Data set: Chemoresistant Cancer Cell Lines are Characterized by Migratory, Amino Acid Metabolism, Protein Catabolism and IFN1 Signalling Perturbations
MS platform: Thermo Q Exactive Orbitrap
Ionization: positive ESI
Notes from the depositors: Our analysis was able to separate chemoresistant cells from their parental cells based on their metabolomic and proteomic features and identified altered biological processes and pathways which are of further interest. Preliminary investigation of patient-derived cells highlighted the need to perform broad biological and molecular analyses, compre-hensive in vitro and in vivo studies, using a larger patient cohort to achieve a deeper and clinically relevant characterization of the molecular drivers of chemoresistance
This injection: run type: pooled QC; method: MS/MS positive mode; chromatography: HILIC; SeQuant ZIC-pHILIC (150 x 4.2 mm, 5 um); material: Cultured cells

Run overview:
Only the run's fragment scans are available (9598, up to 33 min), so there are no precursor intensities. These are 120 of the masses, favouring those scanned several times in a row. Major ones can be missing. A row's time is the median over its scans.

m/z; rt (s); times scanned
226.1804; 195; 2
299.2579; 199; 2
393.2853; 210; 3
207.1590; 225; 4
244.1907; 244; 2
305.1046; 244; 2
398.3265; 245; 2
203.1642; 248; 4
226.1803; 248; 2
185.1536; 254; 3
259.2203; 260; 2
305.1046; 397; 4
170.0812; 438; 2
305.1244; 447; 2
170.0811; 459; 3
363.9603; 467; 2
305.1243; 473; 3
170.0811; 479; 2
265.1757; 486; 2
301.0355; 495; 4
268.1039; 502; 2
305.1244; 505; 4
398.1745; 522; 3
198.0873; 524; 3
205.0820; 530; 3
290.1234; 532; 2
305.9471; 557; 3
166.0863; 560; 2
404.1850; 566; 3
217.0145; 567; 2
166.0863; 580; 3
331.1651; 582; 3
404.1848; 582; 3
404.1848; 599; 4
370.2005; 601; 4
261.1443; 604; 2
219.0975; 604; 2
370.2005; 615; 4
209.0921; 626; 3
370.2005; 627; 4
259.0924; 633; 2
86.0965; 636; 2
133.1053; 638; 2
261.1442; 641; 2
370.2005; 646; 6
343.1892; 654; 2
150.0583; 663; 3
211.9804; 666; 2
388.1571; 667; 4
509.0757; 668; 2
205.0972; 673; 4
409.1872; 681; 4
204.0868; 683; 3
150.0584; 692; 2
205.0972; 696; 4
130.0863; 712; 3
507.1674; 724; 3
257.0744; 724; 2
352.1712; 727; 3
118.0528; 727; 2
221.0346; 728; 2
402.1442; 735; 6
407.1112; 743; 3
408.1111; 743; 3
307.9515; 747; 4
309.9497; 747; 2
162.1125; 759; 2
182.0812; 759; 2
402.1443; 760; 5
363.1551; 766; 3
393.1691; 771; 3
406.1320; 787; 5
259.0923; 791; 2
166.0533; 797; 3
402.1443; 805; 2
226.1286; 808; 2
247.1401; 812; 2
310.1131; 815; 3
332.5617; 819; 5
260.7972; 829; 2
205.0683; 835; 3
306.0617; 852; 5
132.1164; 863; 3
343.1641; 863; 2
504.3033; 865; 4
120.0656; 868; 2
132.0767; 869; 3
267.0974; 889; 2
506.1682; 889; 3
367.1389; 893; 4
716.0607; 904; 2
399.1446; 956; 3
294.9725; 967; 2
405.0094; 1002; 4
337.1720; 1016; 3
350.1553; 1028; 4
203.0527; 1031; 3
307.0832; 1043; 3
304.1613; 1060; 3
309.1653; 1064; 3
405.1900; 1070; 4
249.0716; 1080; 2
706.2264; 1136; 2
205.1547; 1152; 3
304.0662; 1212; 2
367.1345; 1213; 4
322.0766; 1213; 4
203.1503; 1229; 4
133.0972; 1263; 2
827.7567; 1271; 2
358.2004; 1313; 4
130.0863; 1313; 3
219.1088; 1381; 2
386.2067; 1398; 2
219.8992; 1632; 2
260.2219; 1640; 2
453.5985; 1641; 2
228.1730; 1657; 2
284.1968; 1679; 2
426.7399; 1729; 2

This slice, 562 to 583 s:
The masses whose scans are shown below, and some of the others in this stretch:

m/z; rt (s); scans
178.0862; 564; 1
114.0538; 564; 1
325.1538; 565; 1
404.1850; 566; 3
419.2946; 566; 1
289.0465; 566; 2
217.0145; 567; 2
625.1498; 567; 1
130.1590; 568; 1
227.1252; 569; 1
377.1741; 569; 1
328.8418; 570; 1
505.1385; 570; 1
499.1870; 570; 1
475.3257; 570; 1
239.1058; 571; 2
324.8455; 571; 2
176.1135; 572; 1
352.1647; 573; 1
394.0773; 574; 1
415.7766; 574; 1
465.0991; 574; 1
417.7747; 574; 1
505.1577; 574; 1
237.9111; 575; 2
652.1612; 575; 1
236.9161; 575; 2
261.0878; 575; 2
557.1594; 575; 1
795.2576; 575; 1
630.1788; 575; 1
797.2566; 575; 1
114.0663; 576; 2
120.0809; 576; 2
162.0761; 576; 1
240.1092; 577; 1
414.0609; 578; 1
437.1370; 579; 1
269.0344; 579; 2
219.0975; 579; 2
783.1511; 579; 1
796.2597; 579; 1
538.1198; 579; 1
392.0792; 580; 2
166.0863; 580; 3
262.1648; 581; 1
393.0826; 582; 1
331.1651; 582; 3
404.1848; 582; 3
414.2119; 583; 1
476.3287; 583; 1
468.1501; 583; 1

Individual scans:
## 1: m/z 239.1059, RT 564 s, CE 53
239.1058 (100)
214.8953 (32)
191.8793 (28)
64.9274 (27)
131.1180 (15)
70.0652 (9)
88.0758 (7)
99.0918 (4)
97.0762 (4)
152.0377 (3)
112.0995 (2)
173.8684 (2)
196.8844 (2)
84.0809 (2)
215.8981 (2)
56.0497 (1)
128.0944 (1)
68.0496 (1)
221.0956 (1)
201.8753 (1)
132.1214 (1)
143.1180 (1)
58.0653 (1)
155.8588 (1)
Ion formula C8H19N2O4S+; adduct and structure open.

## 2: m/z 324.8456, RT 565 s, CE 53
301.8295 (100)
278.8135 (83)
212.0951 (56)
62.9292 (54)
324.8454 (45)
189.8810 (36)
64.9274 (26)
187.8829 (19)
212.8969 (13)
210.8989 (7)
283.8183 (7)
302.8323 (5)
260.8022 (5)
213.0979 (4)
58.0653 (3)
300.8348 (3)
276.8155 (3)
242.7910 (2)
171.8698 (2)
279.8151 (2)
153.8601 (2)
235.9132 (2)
Likely inorganic or metal-containing ion.

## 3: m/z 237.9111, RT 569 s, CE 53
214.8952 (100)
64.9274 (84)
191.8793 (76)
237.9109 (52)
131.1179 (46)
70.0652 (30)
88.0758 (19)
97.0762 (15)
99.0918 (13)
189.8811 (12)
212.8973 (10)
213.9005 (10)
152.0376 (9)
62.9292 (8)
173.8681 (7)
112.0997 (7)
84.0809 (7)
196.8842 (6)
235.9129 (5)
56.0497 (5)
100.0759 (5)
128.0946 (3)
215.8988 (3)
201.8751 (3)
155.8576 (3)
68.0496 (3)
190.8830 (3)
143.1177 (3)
Likely inorganic or metal-containing ion.

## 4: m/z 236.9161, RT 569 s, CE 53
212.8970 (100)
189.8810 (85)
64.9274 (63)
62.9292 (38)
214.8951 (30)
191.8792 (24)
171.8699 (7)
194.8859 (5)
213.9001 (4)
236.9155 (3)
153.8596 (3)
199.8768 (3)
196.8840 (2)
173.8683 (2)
Likely inorganic or metal-containing ion.

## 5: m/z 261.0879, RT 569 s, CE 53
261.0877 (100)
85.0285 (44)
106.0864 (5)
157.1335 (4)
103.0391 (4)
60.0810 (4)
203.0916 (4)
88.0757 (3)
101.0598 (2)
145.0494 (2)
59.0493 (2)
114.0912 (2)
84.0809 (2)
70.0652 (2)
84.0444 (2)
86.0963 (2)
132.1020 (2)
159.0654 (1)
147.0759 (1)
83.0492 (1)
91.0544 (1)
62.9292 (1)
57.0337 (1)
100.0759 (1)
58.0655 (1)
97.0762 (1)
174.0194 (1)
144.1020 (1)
Likely 4-(2-Hydroxyethyl)-1-piperazineethanesulfonic acid, O=S(=O)(O)CCN1CCN(CCO)CC1 (C8H18N2O4S, [M+Na]+). Class: Diazinanes. This ion alone may not settle the call.
Peaks: 59.0493 = C3H7O+; 60.0810 = C3H10N+; 84.0809 = C5H10N+ (C3H8NNaO4S lost); 85.0285 = C4H5O2+; 88.0757 = C4H10NO+ (C4H8NNaO3S lost); 101.0598 = C5H9O2+ (C3H9N2NaO2S lost); 103.0391 = C4H7O3+ (C4H11N2NaOS lost); 106.0864 = C4H12NO2+ (C4H6NNaO2S lost); 114.0912 = C6H12NO+ (C2H6NNaO3S lost); 145.0494 = C6H9O4+; 157.1335 = C8H17N2O+ (*CCN1CCN(CCO)CC1); 261.0877 = C8H18N2NaO4S+ precursor

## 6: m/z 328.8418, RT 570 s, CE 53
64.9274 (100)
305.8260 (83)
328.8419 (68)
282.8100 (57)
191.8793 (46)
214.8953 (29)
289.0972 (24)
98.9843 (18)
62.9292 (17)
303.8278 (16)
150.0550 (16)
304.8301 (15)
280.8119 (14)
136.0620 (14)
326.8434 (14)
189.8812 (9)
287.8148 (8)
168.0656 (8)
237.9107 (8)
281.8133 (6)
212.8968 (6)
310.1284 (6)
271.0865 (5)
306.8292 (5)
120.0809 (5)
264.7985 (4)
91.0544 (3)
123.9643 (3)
Likely inorganic or metal-containing ion.

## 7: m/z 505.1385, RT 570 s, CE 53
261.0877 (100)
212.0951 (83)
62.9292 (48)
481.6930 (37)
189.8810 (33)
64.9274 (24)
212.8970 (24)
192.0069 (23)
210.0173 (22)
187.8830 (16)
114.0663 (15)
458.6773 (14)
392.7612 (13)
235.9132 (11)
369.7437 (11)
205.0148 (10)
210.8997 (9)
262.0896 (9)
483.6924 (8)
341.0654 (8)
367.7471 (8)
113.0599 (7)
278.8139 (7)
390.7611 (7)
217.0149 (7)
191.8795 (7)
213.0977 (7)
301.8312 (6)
Low-mass fragments fit 114.0663 C4H8N3O+, 113.0599 C6H9O2+. The spectrum may be mixed.

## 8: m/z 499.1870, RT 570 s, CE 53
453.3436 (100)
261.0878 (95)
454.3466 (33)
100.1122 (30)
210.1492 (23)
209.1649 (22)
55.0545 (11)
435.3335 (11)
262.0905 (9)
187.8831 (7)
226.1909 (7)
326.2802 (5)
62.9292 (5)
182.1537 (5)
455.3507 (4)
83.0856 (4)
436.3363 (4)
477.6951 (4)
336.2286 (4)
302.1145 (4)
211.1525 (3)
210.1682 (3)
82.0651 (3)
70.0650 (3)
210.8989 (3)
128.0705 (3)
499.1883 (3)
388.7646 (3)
Ion formula C16H36N4NaO8S2+; adduct and structure open. This ion alone may not settle the call. The spectrum may be mixed.
Peaks: 55.0545 = C4H7+; 83.0856 = C6H11+; 100.1122 = C6H14N+; 182.1537 = C11H20NO+; 209.1649 = C12H21N2O+; 210.1492 = C12H20NO2+; 226.1909 = C12H24N3O+; 499.1883 = C16H36N4NaO8S2+ precursor

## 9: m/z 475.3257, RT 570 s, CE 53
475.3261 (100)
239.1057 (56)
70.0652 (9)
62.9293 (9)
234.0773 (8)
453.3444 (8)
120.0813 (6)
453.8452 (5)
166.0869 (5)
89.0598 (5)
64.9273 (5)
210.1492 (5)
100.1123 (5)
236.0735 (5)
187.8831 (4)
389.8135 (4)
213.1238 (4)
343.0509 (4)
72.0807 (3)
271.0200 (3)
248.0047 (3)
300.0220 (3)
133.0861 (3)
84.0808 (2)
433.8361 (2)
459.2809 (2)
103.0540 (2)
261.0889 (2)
Low-mass fragments fit 166.0869 C9H12NO2+, 120.0813 C8H10N+, 100.1123 C6H14N+, 89.0598 C4H9O2+, 72.0807 C4H10N+, 70.0652 C4H8N+. Possible markers: 70.0652 (proline immonium). Formula candidates: C24H44N4NaO4+ 0.17.

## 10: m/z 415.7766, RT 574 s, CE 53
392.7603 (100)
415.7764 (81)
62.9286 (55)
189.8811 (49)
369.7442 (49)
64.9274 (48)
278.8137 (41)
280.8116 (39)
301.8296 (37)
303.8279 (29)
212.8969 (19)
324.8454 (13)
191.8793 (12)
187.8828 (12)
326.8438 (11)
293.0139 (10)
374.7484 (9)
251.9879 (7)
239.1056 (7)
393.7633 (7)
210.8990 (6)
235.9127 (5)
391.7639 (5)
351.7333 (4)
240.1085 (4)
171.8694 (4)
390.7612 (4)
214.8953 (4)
Likely inorganic or metal-containing ion.

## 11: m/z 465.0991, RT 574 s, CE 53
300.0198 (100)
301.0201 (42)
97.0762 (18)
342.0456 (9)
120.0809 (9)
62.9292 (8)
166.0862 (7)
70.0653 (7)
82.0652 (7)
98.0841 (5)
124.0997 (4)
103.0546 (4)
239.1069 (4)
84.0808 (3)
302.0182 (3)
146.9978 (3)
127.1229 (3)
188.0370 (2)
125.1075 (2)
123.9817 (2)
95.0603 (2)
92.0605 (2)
Low-mass fragments fit 120.0809 C8H10N+, 97.0762 C5H9N2+, 82.0652 C5H8N+, 70.0653 C4H8N+.

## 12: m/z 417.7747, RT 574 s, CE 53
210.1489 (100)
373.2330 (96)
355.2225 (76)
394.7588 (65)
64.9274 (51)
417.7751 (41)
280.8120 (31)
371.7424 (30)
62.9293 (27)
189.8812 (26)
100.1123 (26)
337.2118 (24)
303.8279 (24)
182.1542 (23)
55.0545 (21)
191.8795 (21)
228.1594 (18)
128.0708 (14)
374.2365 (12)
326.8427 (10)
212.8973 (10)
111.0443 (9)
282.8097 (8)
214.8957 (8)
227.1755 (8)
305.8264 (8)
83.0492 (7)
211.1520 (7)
Low-mass fragments fit 128.0708 C6H10NO2+, 111.0443 C6H7O2+, 100.1123 C6H14N+, 83.0492 C5H7O+, 55.0545 C4H7+. The spectrum may be mixed.

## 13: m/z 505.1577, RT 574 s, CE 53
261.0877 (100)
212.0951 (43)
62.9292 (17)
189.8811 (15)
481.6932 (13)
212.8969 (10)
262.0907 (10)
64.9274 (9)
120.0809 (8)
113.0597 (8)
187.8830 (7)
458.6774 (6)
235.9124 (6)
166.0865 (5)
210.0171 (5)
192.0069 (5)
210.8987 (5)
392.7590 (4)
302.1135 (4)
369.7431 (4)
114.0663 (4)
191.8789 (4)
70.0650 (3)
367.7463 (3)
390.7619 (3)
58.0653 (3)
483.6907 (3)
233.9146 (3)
Low-mass fragments fit 120.0809 C8H10N+, 113.0597 C6H9O2+. Formula candidates: C20H30N2O11P+ 0.18. The spectrum may be mixed.

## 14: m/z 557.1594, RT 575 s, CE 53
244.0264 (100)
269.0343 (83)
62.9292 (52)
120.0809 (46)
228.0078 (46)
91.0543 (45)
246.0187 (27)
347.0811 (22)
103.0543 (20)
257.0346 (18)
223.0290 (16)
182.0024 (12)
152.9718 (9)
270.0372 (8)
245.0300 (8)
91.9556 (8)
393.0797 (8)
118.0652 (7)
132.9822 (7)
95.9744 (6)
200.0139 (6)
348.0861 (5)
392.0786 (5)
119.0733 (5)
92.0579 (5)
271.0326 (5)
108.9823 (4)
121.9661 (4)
Low-mass fragments fit 120.0809 C8H10N+, 118.0652 C8H8N+, 103.0543 C8H7+, 91.0543 C7H7+. Possible markers: 120.0809 (phenylalanine immonium), 91.0543 (benzyl or tropylium).

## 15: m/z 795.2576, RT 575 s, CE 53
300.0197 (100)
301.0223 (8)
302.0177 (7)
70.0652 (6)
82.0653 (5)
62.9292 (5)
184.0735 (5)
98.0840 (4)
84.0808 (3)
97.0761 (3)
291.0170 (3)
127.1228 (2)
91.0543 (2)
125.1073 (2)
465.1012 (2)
Low-mass fragments fit 82.0653 C5H8N+, 70.0652 C4H8N+.

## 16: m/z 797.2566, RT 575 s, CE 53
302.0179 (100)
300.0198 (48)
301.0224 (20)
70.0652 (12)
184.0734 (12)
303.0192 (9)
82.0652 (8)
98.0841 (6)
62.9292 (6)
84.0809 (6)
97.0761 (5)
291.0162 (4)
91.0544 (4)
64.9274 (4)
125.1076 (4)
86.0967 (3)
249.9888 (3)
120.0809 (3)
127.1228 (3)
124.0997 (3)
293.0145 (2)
Low-mass fragments fit 97.0761 C5H9N2+, 84.0809 C5H10N+, 82.0652 C5H8N+, 70.0652 C4H8N+.

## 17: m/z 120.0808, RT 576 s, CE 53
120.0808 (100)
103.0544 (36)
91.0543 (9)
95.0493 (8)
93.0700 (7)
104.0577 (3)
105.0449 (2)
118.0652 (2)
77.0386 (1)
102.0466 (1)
Ion formula C8H10N+; adduct and structure open. Possibly formed in the source.
Peaks: 77.0386 = C6H5+ (C2H5N lost); 91.0543 = C7H7+ (CH3N lost); 93.0700 = C7H9+ (HCN lost); 103.0544 = C8H7+ (NH3 lost); 120.0808 = C8H10N+ precursor

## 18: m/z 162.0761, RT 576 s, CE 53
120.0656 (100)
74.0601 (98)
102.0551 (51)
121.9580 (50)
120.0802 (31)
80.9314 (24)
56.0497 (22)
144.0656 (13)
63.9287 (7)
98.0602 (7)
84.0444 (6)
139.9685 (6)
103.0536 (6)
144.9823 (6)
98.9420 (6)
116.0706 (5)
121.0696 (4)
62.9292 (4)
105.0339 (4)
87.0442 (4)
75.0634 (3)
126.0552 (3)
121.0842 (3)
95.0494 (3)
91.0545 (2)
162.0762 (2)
Likely formula C6H11NO4 ([M+H]+, ion C6H12NO4+).
Peaks: 56.0497 = C3H6N+ (C3H6O4 lost); 74.0601 = C3H8NO+ (C3H4O3 lost); 84.0444 = C4H6NO+ (C2H6O3 lost); 98.0602 = C5H8NO+ (CH2O2 + H2O lost); 102.0551 = C4H8NO2+ (C2H4O2 lost); 116.0706 = C5H10NO2+ (CH2O2 lost); 120.0656 = C4H10NO3+ (C2H2O lost); 144.0656 = C6H10NO3+ (H2O lost); 162.0762 = C6H12NO4+ precursor
Ranked candidates for C6H11NO4 [M+H]+: N-acetyl-threonine, CC(=O)NC(C(=O)O)C(C)O (33%); not listed (67%)

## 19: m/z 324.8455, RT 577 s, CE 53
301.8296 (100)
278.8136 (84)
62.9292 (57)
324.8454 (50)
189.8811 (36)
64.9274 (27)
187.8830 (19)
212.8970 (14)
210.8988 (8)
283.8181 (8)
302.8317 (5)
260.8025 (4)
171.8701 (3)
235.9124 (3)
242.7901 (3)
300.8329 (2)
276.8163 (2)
Likely inorganic or metal-containing ion.

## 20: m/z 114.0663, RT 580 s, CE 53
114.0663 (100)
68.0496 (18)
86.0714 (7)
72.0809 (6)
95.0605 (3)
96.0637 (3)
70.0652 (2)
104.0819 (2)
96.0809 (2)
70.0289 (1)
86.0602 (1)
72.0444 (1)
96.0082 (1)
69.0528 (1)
Ion formula C4H8N3O+; adduct and structure open.

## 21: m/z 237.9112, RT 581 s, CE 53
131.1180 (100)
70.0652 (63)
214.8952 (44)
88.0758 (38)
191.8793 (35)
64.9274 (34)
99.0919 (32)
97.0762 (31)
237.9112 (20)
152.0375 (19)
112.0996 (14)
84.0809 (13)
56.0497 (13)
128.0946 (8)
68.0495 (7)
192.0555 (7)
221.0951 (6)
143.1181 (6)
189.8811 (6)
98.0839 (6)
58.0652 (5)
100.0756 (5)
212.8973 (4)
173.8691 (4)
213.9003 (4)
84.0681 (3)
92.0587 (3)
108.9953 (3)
No annotation.

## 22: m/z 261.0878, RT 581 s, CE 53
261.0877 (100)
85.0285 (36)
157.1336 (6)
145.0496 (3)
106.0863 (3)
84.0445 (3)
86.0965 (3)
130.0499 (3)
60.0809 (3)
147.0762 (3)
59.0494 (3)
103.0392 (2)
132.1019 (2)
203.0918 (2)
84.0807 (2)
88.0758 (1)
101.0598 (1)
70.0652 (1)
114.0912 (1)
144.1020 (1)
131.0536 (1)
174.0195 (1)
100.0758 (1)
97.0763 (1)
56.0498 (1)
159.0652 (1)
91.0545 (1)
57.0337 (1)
C8H18N2O4S, seen as [M+Na]+; assigned to 4-(2-Hydroxyethyl)-1-piperazineethanesulfonic acid, O=S(=O)(O)CCN1CCN(CCO)CC1. Class: Diazinanes. This ion alone may not settle the call.
Peaks: 59.0494 = C3H7O+; 60.0809 = C3H10N+; 84.0445 = C4H6NO+; 84.0807 = C5H10N+ (C3H8NNaO4S lost); 85.0285 = C4H5O2+; 86.0965 = C5H12N+ (C3H6NNaO4S lost); 88.0758 = C4H10NO+ (C4H8NNaO3S lost); 101.0598 = C5H9O2+ (C3H9N2NaO2S lost); 103.0392 = C4H7O3+ (C4H11N2NaOS lost); 106.0863 = C4H12NO2+ (C4H6NNaO2S lost); 130.0499 = C5H8NO3+; 132.1019 = C6H14NO2+ (C2H4NNaO2S lost); 145.0496 = C6H9O4+; 147.0762 = C5H11N2O3+ (C3H7NaOS lost); 157.1336 = C8H17N2O+ (*CCN1CCN(CCO)CC1); 261.0877 = C8H18N2NaO4S+ precursor

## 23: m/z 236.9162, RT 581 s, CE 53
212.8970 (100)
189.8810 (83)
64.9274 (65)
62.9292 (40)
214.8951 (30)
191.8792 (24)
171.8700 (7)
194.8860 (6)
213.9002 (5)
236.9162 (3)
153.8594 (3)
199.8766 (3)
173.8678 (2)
Likely inorganic or metal-containing ion.

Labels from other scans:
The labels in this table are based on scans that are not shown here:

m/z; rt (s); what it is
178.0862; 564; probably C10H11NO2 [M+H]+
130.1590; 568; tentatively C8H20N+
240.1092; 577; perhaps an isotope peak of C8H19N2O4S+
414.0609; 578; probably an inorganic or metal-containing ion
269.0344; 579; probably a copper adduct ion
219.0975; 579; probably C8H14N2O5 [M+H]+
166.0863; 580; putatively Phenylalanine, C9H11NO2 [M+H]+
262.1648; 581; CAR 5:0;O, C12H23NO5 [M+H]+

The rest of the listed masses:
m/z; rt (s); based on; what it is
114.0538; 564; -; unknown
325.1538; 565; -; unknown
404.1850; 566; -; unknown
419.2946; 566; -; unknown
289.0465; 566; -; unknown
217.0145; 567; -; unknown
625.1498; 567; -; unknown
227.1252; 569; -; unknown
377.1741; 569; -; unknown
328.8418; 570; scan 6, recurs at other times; probably an inorganic or metal-containing ion (perhaps background, or a peak's tail)
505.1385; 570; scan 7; unknown
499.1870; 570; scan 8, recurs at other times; probably C16H36N4NaO8S2+ (the spectrum may be mixed) (perhaps background, or a peak's tail)
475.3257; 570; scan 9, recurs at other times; unknown (perhaps background, or a peak's tail)
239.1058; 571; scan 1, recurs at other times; probably C8H19N2O4S+ (perhaps background, or a peak's tail)
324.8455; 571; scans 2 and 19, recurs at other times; probably an inorganic or metal-containing ion (perhaps background, or a peak's tail)
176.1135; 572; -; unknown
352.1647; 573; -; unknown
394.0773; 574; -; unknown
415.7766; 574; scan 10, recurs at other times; probably an inorganic or metal-containing ion (perhaps background, or a peak's tail)
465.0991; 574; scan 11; unknown
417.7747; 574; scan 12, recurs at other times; unknown (perhaps background, or a peak's tail)
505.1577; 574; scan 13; unknown
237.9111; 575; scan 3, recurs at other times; probably an inorganic or metal-containing ion (perhaps background, or a peak's tail)
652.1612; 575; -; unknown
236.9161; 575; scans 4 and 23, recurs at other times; probably an inorganic or metal-containing ion (perhaps background, or a peak's tail)
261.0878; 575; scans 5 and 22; likely 4-(2-Hydroxyethyl)-1-piperazineethanesulfonic acid, C8H18N2O4S [M+Na]+, usually a lab contaminant
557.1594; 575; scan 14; unknown
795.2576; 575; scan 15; unknown
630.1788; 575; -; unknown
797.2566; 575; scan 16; unknown
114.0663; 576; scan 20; probably C4H8N3O+
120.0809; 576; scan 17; C8H10N+
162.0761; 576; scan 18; probably C6H11NO4 [M+H]+
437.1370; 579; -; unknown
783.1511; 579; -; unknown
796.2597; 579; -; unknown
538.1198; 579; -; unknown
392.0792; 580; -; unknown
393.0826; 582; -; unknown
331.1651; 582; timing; probably [2M+H]+ of the molecule that gives 166.0863 (putatively Phenylalanine)
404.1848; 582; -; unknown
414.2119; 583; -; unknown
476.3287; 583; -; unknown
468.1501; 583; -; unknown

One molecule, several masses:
- At 580 s, 2 masses probably come from one molecule, putatively Phenylalanine (C9H11NO2): 166.0863 [M+H]+ and 331.1651 [2M+H]+.